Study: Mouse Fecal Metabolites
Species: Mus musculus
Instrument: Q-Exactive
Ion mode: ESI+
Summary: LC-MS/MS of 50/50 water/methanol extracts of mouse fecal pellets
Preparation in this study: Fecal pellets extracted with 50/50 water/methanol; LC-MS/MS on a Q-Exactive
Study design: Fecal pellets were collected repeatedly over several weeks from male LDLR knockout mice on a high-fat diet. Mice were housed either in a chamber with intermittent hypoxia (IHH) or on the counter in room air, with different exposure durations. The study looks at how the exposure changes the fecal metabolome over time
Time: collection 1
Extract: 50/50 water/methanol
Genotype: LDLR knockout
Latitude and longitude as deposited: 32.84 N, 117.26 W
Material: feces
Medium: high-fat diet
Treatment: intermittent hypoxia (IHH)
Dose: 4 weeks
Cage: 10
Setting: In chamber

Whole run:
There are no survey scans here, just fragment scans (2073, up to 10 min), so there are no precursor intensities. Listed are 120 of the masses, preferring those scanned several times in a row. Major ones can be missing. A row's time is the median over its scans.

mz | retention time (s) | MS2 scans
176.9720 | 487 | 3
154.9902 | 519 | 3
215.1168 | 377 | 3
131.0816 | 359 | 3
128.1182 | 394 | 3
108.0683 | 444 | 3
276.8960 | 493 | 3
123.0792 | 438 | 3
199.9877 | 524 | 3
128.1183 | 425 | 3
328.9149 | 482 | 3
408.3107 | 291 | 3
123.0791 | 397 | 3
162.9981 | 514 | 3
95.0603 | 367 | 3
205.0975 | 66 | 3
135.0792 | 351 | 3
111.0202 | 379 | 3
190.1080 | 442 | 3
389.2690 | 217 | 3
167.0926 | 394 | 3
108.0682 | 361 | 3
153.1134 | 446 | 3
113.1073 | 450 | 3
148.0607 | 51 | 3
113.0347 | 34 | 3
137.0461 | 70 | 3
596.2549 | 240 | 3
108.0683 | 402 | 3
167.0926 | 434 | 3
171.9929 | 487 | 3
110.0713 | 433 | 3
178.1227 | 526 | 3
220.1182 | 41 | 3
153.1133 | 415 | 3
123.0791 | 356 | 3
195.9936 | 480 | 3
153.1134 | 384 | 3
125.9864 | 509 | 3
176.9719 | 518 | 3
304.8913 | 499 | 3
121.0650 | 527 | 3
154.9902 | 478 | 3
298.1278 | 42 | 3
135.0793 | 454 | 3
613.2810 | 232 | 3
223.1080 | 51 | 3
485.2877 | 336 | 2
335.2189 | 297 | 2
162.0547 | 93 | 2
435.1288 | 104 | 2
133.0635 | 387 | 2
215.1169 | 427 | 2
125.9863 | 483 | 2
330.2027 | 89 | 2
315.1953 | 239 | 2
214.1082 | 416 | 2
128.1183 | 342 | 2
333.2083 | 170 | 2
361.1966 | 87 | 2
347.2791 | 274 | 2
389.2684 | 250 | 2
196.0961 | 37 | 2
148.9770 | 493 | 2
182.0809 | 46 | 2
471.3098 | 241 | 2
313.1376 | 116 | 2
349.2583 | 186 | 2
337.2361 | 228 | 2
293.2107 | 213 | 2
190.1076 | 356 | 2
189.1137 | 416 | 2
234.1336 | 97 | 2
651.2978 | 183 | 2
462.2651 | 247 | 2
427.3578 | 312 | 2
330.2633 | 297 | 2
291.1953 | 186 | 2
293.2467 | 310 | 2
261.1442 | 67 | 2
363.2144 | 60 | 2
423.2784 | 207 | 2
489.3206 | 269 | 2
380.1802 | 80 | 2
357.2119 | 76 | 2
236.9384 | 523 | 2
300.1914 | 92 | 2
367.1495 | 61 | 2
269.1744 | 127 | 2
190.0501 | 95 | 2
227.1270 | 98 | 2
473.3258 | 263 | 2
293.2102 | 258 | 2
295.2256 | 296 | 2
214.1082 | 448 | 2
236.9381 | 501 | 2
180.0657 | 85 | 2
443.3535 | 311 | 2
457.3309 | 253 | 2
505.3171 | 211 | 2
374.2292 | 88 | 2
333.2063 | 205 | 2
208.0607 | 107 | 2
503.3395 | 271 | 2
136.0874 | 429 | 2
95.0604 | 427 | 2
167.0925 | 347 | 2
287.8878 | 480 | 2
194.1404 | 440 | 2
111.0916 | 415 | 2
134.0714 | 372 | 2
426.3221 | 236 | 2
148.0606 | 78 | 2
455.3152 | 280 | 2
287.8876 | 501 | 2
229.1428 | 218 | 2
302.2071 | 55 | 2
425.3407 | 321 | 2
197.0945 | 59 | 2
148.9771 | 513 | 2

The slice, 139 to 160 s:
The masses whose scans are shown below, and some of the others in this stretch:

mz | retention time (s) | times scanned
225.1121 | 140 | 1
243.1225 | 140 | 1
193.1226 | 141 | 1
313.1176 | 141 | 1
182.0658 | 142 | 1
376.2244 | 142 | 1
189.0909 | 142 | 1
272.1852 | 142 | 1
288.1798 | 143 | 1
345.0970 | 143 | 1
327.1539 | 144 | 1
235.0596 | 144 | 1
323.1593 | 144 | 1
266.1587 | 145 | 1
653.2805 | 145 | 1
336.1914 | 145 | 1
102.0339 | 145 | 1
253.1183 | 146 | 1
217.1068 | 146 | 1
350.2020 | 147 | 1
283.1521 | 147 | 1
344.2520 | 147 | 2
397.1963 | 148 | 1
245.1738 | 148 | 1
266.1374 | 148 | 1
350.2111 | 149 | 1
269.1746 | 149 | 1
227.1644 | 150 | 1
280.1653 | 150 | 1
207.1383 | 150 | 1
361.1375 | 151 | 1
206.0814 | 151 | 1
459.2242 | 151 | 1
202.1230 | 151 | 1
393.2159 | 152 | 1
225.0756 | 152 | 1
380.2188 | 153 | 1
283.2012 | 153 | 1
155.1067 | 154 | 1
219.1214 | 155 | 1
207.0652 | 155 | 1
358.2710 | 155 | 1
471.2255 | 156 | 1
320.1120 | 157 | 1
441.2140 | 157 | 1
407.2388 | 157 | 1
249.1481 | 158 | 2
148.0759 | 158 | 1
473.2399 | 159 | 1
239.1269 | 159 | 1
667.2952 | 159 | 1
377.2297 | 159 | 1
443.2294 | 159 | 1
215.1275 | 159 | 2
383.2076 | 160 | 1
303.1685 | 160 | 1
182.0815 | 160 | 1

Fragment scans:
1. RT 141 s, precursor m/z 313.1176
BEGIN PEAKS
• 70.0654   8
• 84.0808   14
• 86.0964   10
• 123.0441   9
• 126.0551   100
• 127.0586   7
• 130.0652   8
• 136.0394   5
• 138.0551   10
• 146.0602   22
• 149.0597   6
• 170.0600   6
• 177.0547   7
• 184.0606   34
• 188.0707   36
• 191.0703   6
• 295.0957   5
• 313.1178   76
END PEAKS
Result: Tentatively Calipyridone C, Cc1cc(O)cc(=O)n1C(Cc1c[nH]c2ccccc12)C(=O)O (C17H16N2O4, [M+H]+). Estimated probability 0.50.
Candidates for C17H16N2O4 [M+H]+, with the chance of each: Calipyridone C, Cc1cc(O)cc(=O)n1C(Cc1c[nH]c2ccccc12)C(=O)O (50%) | 2-(2,6-dihydroxyanilino)-3-(1H-indol-3-yl)propanoic acid, O=C(O)C(Cc1c[nH]c2ccccc12)Nc1c(O)cccc1O (3%) | none of these (47%)
Peak assignments: m/z 70.0654 C4H8N+ | m/z 84.0808 C5H10N+ | m/z 123.0441 C7H7O2+ | m/z 126.0551 C6H8NO2+ | m/z 130.0652 C9H8N+ | m/z 136.0394 C7H6NO2+ | m/z 138.0551 C7H8NO2+ | m/z 146.0602 C9H8NO+ | m/z 149.0597 C9H9O2+ | m/z 170.0600 C11H8NO+ | m/z 177.0547 C10H9O3+ | m/z 184.0606 C8H10NO4+ | m/z 188.0707 C11H10NO2+ | m/z 191.0703 C11H11O3+ | m/z 313.1178 precursor

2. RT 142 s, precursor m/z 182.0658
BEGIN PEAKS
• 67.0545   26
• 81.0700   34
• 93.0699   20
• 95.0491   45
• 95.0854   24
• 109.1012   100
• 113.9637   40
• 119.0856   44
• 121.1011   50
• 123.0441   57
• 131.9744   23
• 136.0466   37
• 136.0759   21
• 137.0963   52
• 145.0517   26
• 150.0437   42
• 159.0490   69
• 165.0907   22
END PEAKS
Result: No formula scored well. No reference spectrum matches.

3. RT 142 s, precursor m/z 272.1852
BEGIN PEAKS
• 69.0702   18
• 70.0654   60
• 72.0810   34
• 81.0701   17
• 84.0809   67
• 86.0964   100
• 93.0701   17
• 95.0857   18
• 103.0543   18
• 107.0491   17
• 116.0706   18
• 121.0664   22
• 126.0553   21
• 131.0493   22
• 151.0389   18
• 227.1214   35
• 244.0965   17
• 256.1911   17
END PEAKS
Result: C14H26NO4+; most likely C14H25NO4 as [M+H]+. No structure assigned. Estimated probability 0.80.
Peak assignments: m/z 69.0702 C5H9+ | m/z 70.0654 C4H8N+ | m/z 72.0810 C4H10N+ | m/z 81.0701 C6H9+ | m/z 84.0809 C5H10N+ | m/z 86.0964 C5H12N+ | m/z 93.0701 C7H9+ | m/z 95.0857 C7H11+ | m/z 103.0543 C8H7+ | m/z 107.0491 C7H7O+ | m/z 116.0706 C5H10NO2+ | m/z 126.0553 C6H8NO2+ | m/z 131.0493 C9H7O+

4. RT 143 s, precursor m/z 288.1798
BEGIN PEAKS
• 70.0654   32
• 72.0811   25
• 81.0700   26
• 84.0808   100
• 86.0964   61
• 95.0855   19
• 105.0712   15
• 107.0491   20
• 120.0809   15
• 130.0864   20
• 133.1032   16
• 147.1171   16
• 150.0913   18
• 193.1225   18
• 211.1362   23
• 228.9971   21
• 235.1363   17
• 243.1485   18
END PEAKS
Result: Best ion formula, uncertain: C14H26NO5+. Estimated probability 0.78.
Peak assignments: m/z 70.0654 C4H8N+ | m/z 72.0811 C4H10N+ | m/z 81.0700 C6H9+ | m/z 84.0808 C5H10N+ | m/z 86.0964 C5H12N+ | m/z 95.0855 C7H11+ | m/z 105.0712 C8H9+ | m/z 107.0491 C7H7O+ | m/z 120.0809 C8H10N+ | m/z 130.0864 C6H12NO2+ | m/z 147.1171 C11H15+ | m/z 150.0913 C9H12NO+ | m/z 193.1225 C12H17O2+

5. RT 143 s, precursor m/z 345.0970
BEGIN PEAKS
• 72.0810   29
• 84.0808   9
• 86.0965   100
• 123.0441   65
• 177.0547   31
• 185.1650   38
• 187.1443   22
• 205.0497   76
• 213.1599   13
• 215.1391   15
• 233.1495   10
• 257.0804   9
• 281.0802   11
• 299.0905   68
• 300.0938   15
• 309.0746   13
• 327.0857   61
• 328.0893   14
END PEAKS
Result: Losses from the precursor: H2O to 327.0857, 2 H2O to 309.0746, CH2O2 to 299.0905, CH2O2 + H2O to 281.0802. Low-mass fragments fit 86.0965 C5H12N+, 84.0808 C5H10N+, 72.0810 C4H10N+. No formula scored well. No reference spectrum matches.

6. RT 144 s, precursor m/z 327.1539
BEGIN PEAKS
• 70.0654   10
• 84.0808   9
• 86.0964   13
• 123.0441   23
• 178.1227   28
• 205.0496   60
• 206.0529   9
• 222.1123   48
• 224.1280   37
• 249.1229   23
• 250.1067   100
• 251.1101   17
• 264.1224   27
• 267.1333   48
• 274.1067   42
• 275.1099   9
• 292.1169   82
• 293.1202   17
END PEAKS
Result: Best ion formula, uncertain: C15H23N2O6+. Estimated probability 0.52.
Peak assignments: m/z 70.0654 C4H8N+ | m/z 84.0808 C5H10N+ | m/z 86.0964 C5H12N+ | m/z 123.0441 C7H7O2+ | m/z 178.1227 C11H16NO+ | m/z 222.1123 C12H16NO3+ | m/z 224.1280 C12H18NO3+ | m/z 249.1229 C13H17N2O3+ (loss of C2H6O3) | m/z 250.1067 C13H16NO4+ (loss of C2H7NO2) | m/z 264.1224 C14H18NO4+ (loss of CH5NO2) | m/z 267.1333 C13H19N2O4+ (loss of C2H4O2) | m/z 274.1067 C15H16NO4+ (loss of 2 H2O + NH3) | m/z 292.1169 C15H18NO5+ (loss of H2O + NH3)

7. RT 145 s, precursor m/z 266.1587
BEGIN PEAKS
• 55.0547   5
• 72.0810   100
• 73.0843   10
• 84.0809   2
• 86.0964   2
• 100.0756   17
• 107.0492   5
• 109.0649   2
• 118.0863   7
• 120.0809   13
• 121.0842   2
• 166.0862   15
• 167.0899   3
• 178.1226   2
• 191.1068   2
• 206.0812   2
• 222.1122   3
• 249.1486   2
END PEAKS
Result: Tentatively Valylphenylalanine, CC(C)C(N)C(=O)NC(Cc1ccccc1)C(=O)O or a related isomer (C14H20N2O3, [M+H]+). The selected precursor is its M+1 isotope peak. Estimated probability 0.53.

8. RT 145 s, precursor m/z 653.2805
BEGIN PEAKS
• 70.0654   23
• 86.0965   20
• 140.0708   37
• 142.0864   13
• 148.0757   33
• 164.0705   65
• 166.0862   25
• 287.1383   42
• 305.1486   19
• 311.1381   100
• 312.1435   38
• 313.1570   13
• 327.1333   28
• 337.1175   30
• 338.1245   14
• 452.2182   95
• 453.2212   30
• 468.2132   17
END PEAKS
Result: Low-mass fragments fit 86.0965 C5H12N+, 70.0654 C4H8N+. No formula scored well. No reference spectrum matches.

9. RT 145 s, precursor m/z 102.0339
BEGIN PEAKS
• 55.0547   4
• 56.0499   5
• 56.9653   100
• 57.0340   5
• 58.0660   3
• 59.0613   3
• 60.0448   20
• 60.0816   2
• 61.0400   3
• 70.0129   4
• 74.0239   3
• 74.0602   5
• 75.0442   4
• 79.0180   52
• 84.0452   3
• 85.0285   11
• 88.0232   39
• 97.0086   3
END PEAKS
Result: No formula scored well. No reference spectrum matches.

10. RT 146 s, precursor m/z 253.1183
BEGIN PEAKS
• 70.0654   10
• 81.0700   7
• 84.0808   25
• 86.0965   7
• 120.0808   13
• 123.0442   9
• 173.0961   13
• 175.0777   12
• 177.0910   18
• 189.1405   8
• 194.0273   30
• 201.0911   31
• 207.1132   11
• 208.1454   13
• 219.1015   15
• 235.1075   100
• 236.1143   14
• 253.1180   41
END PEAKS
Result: C12H17N2O4+; most likely C12H16N2O4 as [M+H]+. No structure assigned. Estimated probability 0.76.
Peak assignments: m/z 70.0654 C4H8N+ | m/z 81.0700 C6H9+ | m/z 84.0808 C5H10N+ | m/z 86.0965 C5H12N+ | m/z 120.0808 C8H10N+ | m/z 123.0442 C7H7O2+ | m/z 177.0910 C11H13O2+ (loss of CH4N2O2) | m/z 207.1132 C11H15N2O2+ (loss of CH2O2) | m/z 235.1075 C12H15N2O3+ (loss of H2O) | m/z 253.1180 precursor

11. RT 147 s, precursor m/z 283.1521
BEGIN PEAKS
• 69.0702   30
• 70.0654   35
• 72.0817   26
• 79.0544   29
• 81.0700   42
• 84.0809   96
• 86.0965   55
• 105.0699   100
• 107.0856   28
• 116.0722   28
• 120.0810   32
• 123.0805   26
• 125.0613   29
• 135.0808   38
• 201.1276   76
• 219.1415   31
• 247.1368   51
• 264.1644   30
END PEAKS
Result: Low-mass fragments fit 120.0810 C8H10N+, 107.0856 C8H11+, 105.0699 C8H9+, 86.0965 C5H12N+, 84.0809 C5H10N+, 81.0700 C6H9+, 79.0544 C6H7+, 72.0817 C4H10N+, 70.0654 C4H8N+, 69.0702 C5H9+. No formula scored well. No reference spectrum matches.

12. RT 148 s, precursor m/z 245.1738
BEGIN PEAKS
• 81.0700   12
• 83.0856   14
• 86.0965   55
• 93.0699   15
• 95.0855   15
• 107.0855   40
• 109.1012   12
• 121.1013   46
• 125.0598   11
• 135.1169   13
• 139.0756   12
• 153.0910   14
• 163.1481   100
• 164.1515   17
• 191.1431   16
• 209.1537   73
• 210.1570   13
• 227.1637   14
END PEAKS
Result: Losses from the precursor: H2O to 227.1637, 2 H2O to 209.1537, 3 H2O to 191.1431. Low-mass fragments fit 109.1012 C8H13+, 95.0855 C7H11+, 86.0965 C5H12N+, 83.0856 C6H11+, 81.0700 C6H9+. No formula scored well. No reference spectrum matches.

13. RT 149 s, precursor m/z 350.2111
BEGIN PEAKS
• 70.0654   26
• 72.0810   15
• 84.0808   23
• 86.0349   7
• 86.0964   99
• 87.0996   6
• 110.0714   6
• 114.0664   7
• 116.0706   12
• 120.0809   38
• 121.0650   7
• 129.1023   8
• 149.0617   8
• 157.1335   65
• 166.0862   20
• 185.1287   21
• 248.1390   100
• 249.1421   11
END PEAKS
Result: Low-mass fragments fit 120.0809 C8H10N+, 116.0706 C5H10NO2+, 86.0964 C5H12N+, 84.0808 C5H10N+, 72.0810 C4H10N+, 70.0654 C4H8N+. No formula scored well. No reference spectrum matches.

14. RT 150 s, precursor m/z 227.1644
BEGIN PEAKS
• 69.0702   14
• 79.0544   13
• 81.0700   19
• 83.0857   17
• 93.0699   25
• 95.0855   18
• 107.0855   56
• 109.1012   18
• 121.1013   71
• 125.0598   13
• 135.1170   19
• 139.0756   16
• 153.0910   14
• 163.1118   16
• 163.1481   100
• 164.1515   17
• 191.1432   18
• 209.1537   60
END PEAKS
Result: Losses from the precursor: H2O to 209.1537, 2 H2O to 191.1432, CH2O2 + H2O to 163.1481. Low-mass fragments fit 163.1481 C12H19+, 135.1170 C10H15+, 109.1012 C8H13+, 107.0855 C8H11+, 95.0855 C7H11+, 93.0699 C7H9+, 83.0857 C6H11+, 81.0700 C6H9+, 79.0544 C6H7+, 69.0702 C5H9+. No formula scored well. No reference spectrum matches.

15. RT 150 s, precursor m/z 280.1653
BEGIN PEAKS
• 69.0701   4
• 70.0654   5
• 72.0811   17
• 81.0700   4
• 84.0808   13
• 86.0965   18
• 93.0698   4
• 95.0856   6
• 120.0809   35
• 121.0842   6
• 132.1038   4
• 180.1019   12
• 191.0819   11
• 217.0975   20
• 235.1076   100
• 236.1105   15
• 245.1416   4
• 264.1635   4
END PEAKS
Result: Best ion formula, uncertain: C14H22N3O3+. Estimated probability 0.66.
Peak assignments: m/z 69.0701 C5H9+ | m/z 70.0654 C4H8N+ | m/z 72.0811 C4H10N+ | m/z 81.0700 C6H9+ | m/z 84.0808 C5H10N+ | m/z 86.0965 C5H12N+ | m/z 95.0856 C7H11+ | m/z 120.0809 C8H10N+ | m/z 180.1019 C10H14NO2+ | m/z 191.0819 C10H11N2O2+ (loss of C4H11NO) | m/z 217.0975 C12H13N2O2+ | m/z 235.1076 C12H15N2O3+ (loss of C2H7N)

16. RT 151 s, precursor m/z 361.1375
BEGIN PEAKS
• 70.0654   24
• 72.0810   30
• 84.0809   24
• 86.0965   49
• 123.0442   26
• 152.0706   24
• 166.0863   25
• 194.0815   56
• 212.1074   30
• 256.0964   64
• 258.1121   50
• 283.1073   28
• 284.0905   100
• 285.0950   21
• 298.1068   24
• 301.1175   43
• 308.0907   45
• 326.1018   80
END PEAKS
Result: Losses from the precursor: H2O + NH3 to 326.1018, C2H4O2 to 301.1175. Low-mass fragments fit 86.0965 C5H12N+, 84.0809 C5H10N+, 72.0810 C4H10N+, 70.0654 C4H8N+. Formula candidates: C18H21N2O6+, score 0.09. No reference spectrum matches.

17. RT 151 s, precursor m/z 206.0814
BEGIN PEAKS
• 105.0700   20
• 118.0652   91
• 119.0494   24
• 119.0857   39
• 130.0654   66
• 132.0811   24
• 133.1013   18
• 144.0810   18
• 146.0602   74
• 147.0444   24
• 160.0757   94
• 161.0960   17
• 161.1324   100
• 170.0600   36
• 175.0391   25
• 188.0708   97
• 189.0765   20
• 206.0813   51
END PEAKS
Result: [M+H]+ of C11H11NO3, probably Indolelactic acid, O=C(O)C(O)Cc1c[nH]c2ccccc12. Estimated probability 0.86.
Candidates for C11H11NO3 [M+H]+, with the chance of each: Indolelactic acid, O=C(O)C(O)Cc1c[nH]c2ccccc12 (86%) | none of these (14%)
Peak assignments: m/z 105.0700 C8H9+ | m/z 118.0652 C8H8N+ (*c1c[nH]c2ccccc12) | m/z 119.0494 C8H7O+ (loss of C3H5NO2) | m/z 119.0857 C9H11+ (loss of C2HNO3) | m/z 130.0654 C9H8N+ indolylmethyl (quinolinium) | m/z 132.0811 C9H10N+ (*Cc1c[nH]c2ccccc12) | m/z 144.0810 C10H10N+ (loss of CH2O3) | m/z 146.0602 C9H8NO+ (loss of C2H4O2) | m/z 147.0444 C9H7O2+ (loss of C2H5NO) | m/z 160.0757 C10H10NO+ (loss of CH2O2) | m/z 170.0600 C11H8NO+ (loss of 2 H2O) | m/z 175.0391 C10H7O3+ (loss of CH5N) | m/z 188.0708 C11H10NO2+ (loss of H2O) | m/z 206.0813 precursor

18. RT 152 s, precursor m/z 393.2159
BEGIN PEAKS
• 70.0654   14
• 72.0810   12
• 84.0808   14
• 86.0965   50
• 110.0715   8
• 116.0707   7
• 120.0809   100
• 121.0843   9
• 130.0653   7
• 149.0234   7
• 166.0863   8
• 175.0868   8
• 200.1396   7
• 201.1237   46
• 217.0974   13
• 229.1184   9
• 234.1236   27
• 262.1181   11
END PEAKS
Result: Tentatively Asn-Phe-Leu, CC(C)CC(NC(=O)C(Cc1ccccc1)NC(=O)C(N)CC(N)=O)C(=O)O or a related isomer (C19H28N4O5, [M+H]+). Estimated probability 0.52.
Candidates for C19H28N4O5 [M+H]+, with the chance of each: Asn-Phe-Leu, CC(C)CC(NC(=O)C(Cc1ccccc1)NC(=O)C(N)CC(N)=O)C(=O)O (31%) | Asn-Phe-Ile, CCC(C)C(NC(=O)C(Cc1ccccc1)NC(=O)C(N)CC(N)=O)C(=O)O (9%) | none of these (60%)
Peak assignments: m/z 70.0654 C4H8N+ | m/z 72.0810 C4H10N+ | m/z 84.0808 C5H10N+ | m/z 86.0965 C5H12N+ | m/z 110.0715 C5H8N3+ | m/z 116.0707 C5H10NO2+ | m/z 120.0809 C8H10N+ | m/z 130.0653 C9H8N+ | m/z 149.0234 C8H5O3+ | m/z 166.0863 C9H12NO2+ | m/z 175.0868 C10H11N2O+ | m/z 200.1396 C9H18N3O2+ | m/z 201.1237 C9H17N2O3+ | m/z 217.0974 C12H13N2O2+ | m/z 229.1184 C10H17N2O4+ | m/z 234.1236 C12H16N3O2+ | m/z 262.1181 C13H16N3O3+

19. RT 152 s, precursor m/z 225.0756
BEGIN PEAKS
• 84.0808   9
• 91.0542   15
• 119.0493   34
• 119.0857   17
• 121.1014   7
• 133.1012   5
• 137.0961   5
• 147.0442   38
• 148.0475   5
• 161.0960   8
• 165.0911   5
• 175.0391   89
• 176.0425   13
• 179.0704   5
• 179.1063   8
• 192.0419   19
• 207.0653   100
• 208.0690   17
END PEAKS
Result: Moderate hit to Sinapic acid, COc1cc(C=CC(=O)O)cc(OC)c1O; C11H12O5 as [M+H]+. The formula is firmer than the structure.
Peak assignments: m/z 91.0542 C7H7+ | m/z 119.0493 C8H7O+ | m/z 147.0442 C9H7O2+ (loss of C2H6O3) | m/z 175.0391 C10H7O3+ | m/z 179.0704 C10H11O3+ (loss of CH2O2) | m/z 207.0653 C11H11O4+ (loss of H2O)

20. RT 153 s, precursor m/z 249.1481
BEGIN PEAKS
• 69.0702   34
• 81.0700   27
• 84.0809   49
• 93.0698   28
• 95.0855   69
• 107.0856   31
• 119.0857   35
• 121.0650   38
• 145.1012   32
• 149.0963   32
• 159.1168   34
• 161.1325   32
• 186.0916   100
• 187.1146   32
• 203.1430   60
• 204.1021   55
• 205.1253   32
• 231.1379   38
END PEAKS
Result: Losses from the precursor: H2O to 231.1379, CH2O2 to 203.1430. Low-mass fragments fit 161.1325 C12H17+, 159.1168 C12H15+, 145.1012 C11H13+, 119.0857 C9H11+, 107.0856 C8H11+, 95.0855 C7H11+, 93.0698 C7H9+, 84.0809 C5H10N+, 81.0700 C6H9+, 69.0702 C5H9+. No formula scored well. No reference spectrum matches.

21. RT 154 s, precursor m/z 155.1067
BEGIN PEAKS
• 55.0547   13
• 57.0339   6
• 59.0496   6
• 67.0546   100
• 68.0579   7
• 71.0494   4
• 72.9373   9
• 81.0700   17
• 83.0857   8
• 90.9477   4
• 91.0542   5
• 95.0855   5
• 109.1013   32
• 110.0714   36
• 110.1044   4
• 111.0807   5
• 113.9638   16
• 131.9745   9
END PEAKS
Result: Ion formula C9H15O2+; adduct and structure open. This scan alone may not settle the call. Estimated probability 0.97.
Peak assignments: m/z 55.0547 C4H7+ | m/z 57.0339 C3H5O+ (loss of C6H10O) | m/z 59.0496 C3H7O+ (loss of C6H8O) | m/z 67.0546 C5H7+ (loss of C4H8O2) | m/z 71.0494 C4H7O+ (loss of C5H8O) | m/z 81.0700 C6H9+ (loss of C3H6O2) | m/z 83.0857 C6H11+ (loss of C3H4O2) | m/z 91.0542 C7H7+ | m/z 95.0855 C7H11+ (loss of C2H4O2) | m/z 109.1013 C8H13+ (loss of CH2O2) | m/z 111.0807 C7H11O+ (loss of C2H4O)

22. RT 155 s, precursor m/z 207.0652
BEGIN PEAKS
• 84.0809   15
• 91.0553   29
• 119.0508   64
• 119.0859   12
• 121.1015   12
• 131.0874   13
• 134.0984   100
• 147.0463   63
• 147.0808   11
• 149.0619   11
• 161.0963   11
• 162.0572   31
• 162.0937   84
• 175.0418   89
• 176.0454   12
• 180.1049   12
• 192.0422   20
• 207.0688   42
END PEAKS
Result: Comes out with scan 19, and together they fit one molecule, C11H12O5, as [M+H]+ there and [M+H-H2O]+ here. From this scan alone: Low-mass fragments fit 119.0859 C9H11+, 91.0553 C7H7+. No formula scored well. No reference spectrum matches.

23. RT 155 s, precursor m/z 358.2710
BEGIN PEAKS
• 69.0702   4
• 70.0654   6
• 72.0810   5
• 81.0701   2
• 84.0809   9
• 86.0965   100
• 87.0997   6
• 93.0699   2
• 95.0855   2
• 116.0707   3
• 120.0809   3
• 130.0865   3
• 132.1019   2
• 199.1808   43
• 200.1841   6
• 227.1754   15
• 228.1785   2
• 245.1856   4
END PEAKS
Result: C18H36N3O4+; most likely C18H35N3O4 as [M+H]+. No structure assigned. Estimated probability 0.96.
Candidates for C18H35N3O4 [M+H]+, with the chance of each: Leu-leu-leu, CC(C)CC(N)C(=O)NC(CC(C)C)C(=O)NC(CC(C)C)C(=O)O (15%) | Ile-Ile-Ile, CCC(C)C(N)C(=O)NC(C(=O)NC(C(=O)O)C(C)CC)C(C)CC (4%) | none of these (81%)
Peak assignments: m/z 70.0654 C4H8N+ | m/z 72.0810 C4H10N+ | m/z 84.0809 C5H10N+ | m/z 86.0965 C5H12N+ | m/z 199.1808 C11H23N2O+ | m/z 227.1754 C12H23N2O2+ | m/z 245.1856 C12H25N2O3+

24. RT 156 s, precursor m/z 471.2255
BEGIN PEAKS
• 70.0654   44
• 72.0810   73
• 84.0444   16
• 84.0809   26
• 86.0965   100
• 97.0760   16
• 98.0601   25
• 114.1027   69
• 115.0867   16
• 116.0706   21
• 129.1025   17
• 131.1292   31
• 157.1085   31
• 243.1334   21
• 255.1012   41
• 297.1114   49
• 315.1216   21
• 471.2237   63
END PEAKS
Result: Best ion formula, uncertain: C24H31N4O6+. Estimated probability 0.59.
Peak assignments: m/z 70.0654 C4H8N+ | m/z 72.0810 C4H10N+ | m/z 84.0444 C4H6NO+ | m/z 84.0809 C5H10N+ | m/z 86.0965 C5H12N+ | m/z 97.0760 C5H9N2+ | m/z 98.0601 C5H8NO+ | m/z 114.1027 C5H12N3+ | m/z 115.0867 C5H11N2O+ | m/z 116.0706 C5H10NO2+ | m/z 129.1025 C6H13N2O+ | m/z 131.1292 C5H15N4+ | m/z 157.1085 C6H13N4O+ | m/z 243.1334 C11H19N2O4+ | m/z 255.1012 C16H15O3+ | m/z 297.1114 C18H17O4+ | m/z 315.1216 C18H19O5+ | m/z 471.2237 precursor

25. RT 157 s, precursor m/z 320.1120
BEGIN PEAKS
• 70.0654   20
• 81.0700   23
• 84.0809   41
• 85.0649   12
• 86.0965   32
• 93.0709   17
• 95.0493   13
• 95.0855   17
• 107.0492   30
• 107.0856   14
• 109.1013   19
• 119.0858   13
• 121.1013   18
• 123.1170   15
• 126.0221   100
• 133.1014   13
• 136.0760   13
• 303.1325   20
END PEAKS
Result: Low-mass fragments fit 133.1014 C10H13+, 123.1170 C9H15+, 119.0858 C9H11+, 109.1013 C8H13+, 107.0856 C8H11+, 95.0855 C7H11+, 93.0709 C7H9+, 86.0965 C5H12N+, 84.0809 C5H10N+, 81.0700 C6H9+, 70.0654 C4H8N+. No formula scored well. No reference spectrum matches.

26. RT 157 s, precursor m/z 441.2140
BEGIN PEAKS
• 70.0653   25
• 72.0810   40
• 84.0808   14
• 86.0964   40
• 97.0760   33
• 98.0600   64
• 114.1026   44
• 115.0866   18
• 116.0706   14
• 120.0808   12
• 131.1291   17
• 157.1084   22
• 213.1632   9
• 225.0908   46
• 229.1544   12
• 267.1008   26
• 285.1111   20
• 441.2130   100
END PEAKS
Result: C23H29N4O5+; most likely C23H28N4O5 as [M+H]+. No structure assigned. Estimated probability 0.76.
Candidates for C23H28N4O5 [M+H]+, with the chance of each: N=C(N)NCCCCNC(=O)C1c2cc(CCC(=O)O)ccc2OC1c1ccc(O)cc1 (in silico) (13%) | N=C(N)NCCCCNC(=O)C1C(c2ccc(O)cc2)C(C(=O)O)C1c1ccc(O)cc1 (in silico) (3%) | none of these (84%)
Peak assignments: m/z 70.0653 C4H8N+ | m/z 72.0810 C4H10N+ | m/z 84.0808 C5H10N+ | m/z 86.0964 C5H12N+ | m/z 97.0760 C5H9N2+ | m/z 98.0600 C5H8NO+ | m/z 114.1026 C5H12N3+ | m/z 115.0866 C5H11N2O+ | m/z 116.0706 C5H10NO2+ | m/z 120.0808 C8H10N+ | m/z 131.1291 C5H15N4+ | m/z 157.1084 C6H13N4O+ | m/z 213.1632 C16H21+ | m/z 225.0908 C15H13O2+ | m/z 229.1544 C11H21N2O3+ | m/z 267.1008 C17H15O3+ | m/z 285.1111 C17H17O4+ | m/z 441.2130 precursor

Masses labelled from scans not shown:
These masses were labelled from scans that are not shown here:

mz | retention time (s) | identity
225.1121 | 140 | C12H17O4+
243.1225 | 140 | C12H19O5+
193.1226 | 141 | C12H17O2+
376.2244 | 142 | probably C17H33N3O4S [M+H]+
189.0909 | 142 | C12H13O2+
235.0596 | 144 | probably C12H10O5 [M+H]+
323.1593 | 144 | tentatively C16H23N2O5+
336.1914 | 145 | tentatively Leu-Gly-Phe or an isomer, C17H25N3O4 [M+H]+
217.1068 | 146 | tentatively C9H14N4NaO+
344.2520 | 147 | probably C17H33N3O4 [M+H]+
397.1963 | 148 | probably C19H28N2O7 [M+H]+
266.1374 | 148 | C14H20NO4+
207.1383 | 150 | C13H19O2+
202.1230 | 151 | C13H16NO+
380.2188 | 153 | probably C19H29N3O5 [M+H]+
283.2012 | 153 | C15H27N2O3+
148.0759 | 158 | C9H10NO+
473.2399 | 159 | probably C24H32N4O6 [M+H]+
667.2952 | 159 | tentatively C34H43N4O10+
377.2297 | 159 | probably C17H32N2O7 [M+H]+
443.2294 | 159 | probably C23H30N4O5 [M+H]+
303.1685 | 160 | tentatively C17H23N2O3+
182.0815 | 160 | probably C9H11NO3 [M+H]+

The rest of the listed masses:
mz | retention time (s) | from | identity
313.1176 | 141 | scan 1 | tentatively Calipyridone C, C17H16N2O4 [M+H]+
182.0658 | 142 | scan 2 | no label
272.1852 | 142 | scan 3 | probably C14H25NO4 [M+H]+
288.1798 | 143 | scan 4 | tentatively C14H26NO5+
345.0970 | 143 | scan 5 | no label
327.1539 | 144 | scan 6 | tentatively C15H23N2O6+
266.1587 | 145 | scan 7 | perhaps an isotope peak of C14H21N2O3+
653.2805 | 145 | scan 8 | no label
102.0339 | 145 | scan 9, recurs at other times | no label (perhaps background, or a peak's tail)
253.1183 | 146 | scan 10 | probably C12H16N2O4 [M+H]+
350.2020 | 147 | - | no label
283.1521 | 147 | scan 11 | no label
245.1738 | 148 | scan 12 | no label
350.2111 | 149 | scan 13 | no label
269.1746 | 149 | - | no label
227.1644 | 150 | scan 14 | no label
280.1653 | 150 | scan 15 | tentatively C14H22N3O3+
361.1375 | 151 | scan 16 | no label
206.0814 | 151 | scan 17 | likely Indolelactic acid, C11H11NO3 [M+H]+
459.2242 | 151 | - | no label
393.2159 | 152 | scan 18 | tentatively Asn-Phe-Leu or an isomer, C19H28N4O5 [M+H]+
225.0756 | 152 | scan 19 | tentatively Sinapic acid or an isomer, C11H12O5 [M+H]+
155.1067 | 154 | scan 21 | probably C9H15O2+
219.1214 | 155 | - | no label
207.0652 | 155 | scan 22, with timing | probably [M+H-H2O]+ of the molecule that gives 225.0756 (tentatively Sinapic acid or an isomer)
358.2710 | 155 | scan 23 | probably C18H35N3O4 [M+H]+
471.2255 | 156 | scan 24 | tentatively C24H31N4O6+
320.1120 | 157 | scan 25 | no label
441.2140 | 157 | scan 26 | probably C23H28N4O5 [M+H]+
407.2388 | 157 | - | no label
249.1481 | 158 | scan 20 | no label
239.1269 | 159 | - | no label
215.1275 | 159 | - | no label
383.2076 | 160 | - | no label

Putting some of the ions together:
- At 152 s, 2 masses probably come from one molecule, tentatively Sinapic acid or an isomer (C11H12O5): 225.0756 [M+H]+ and 207.0652 [M+H-H2O]+.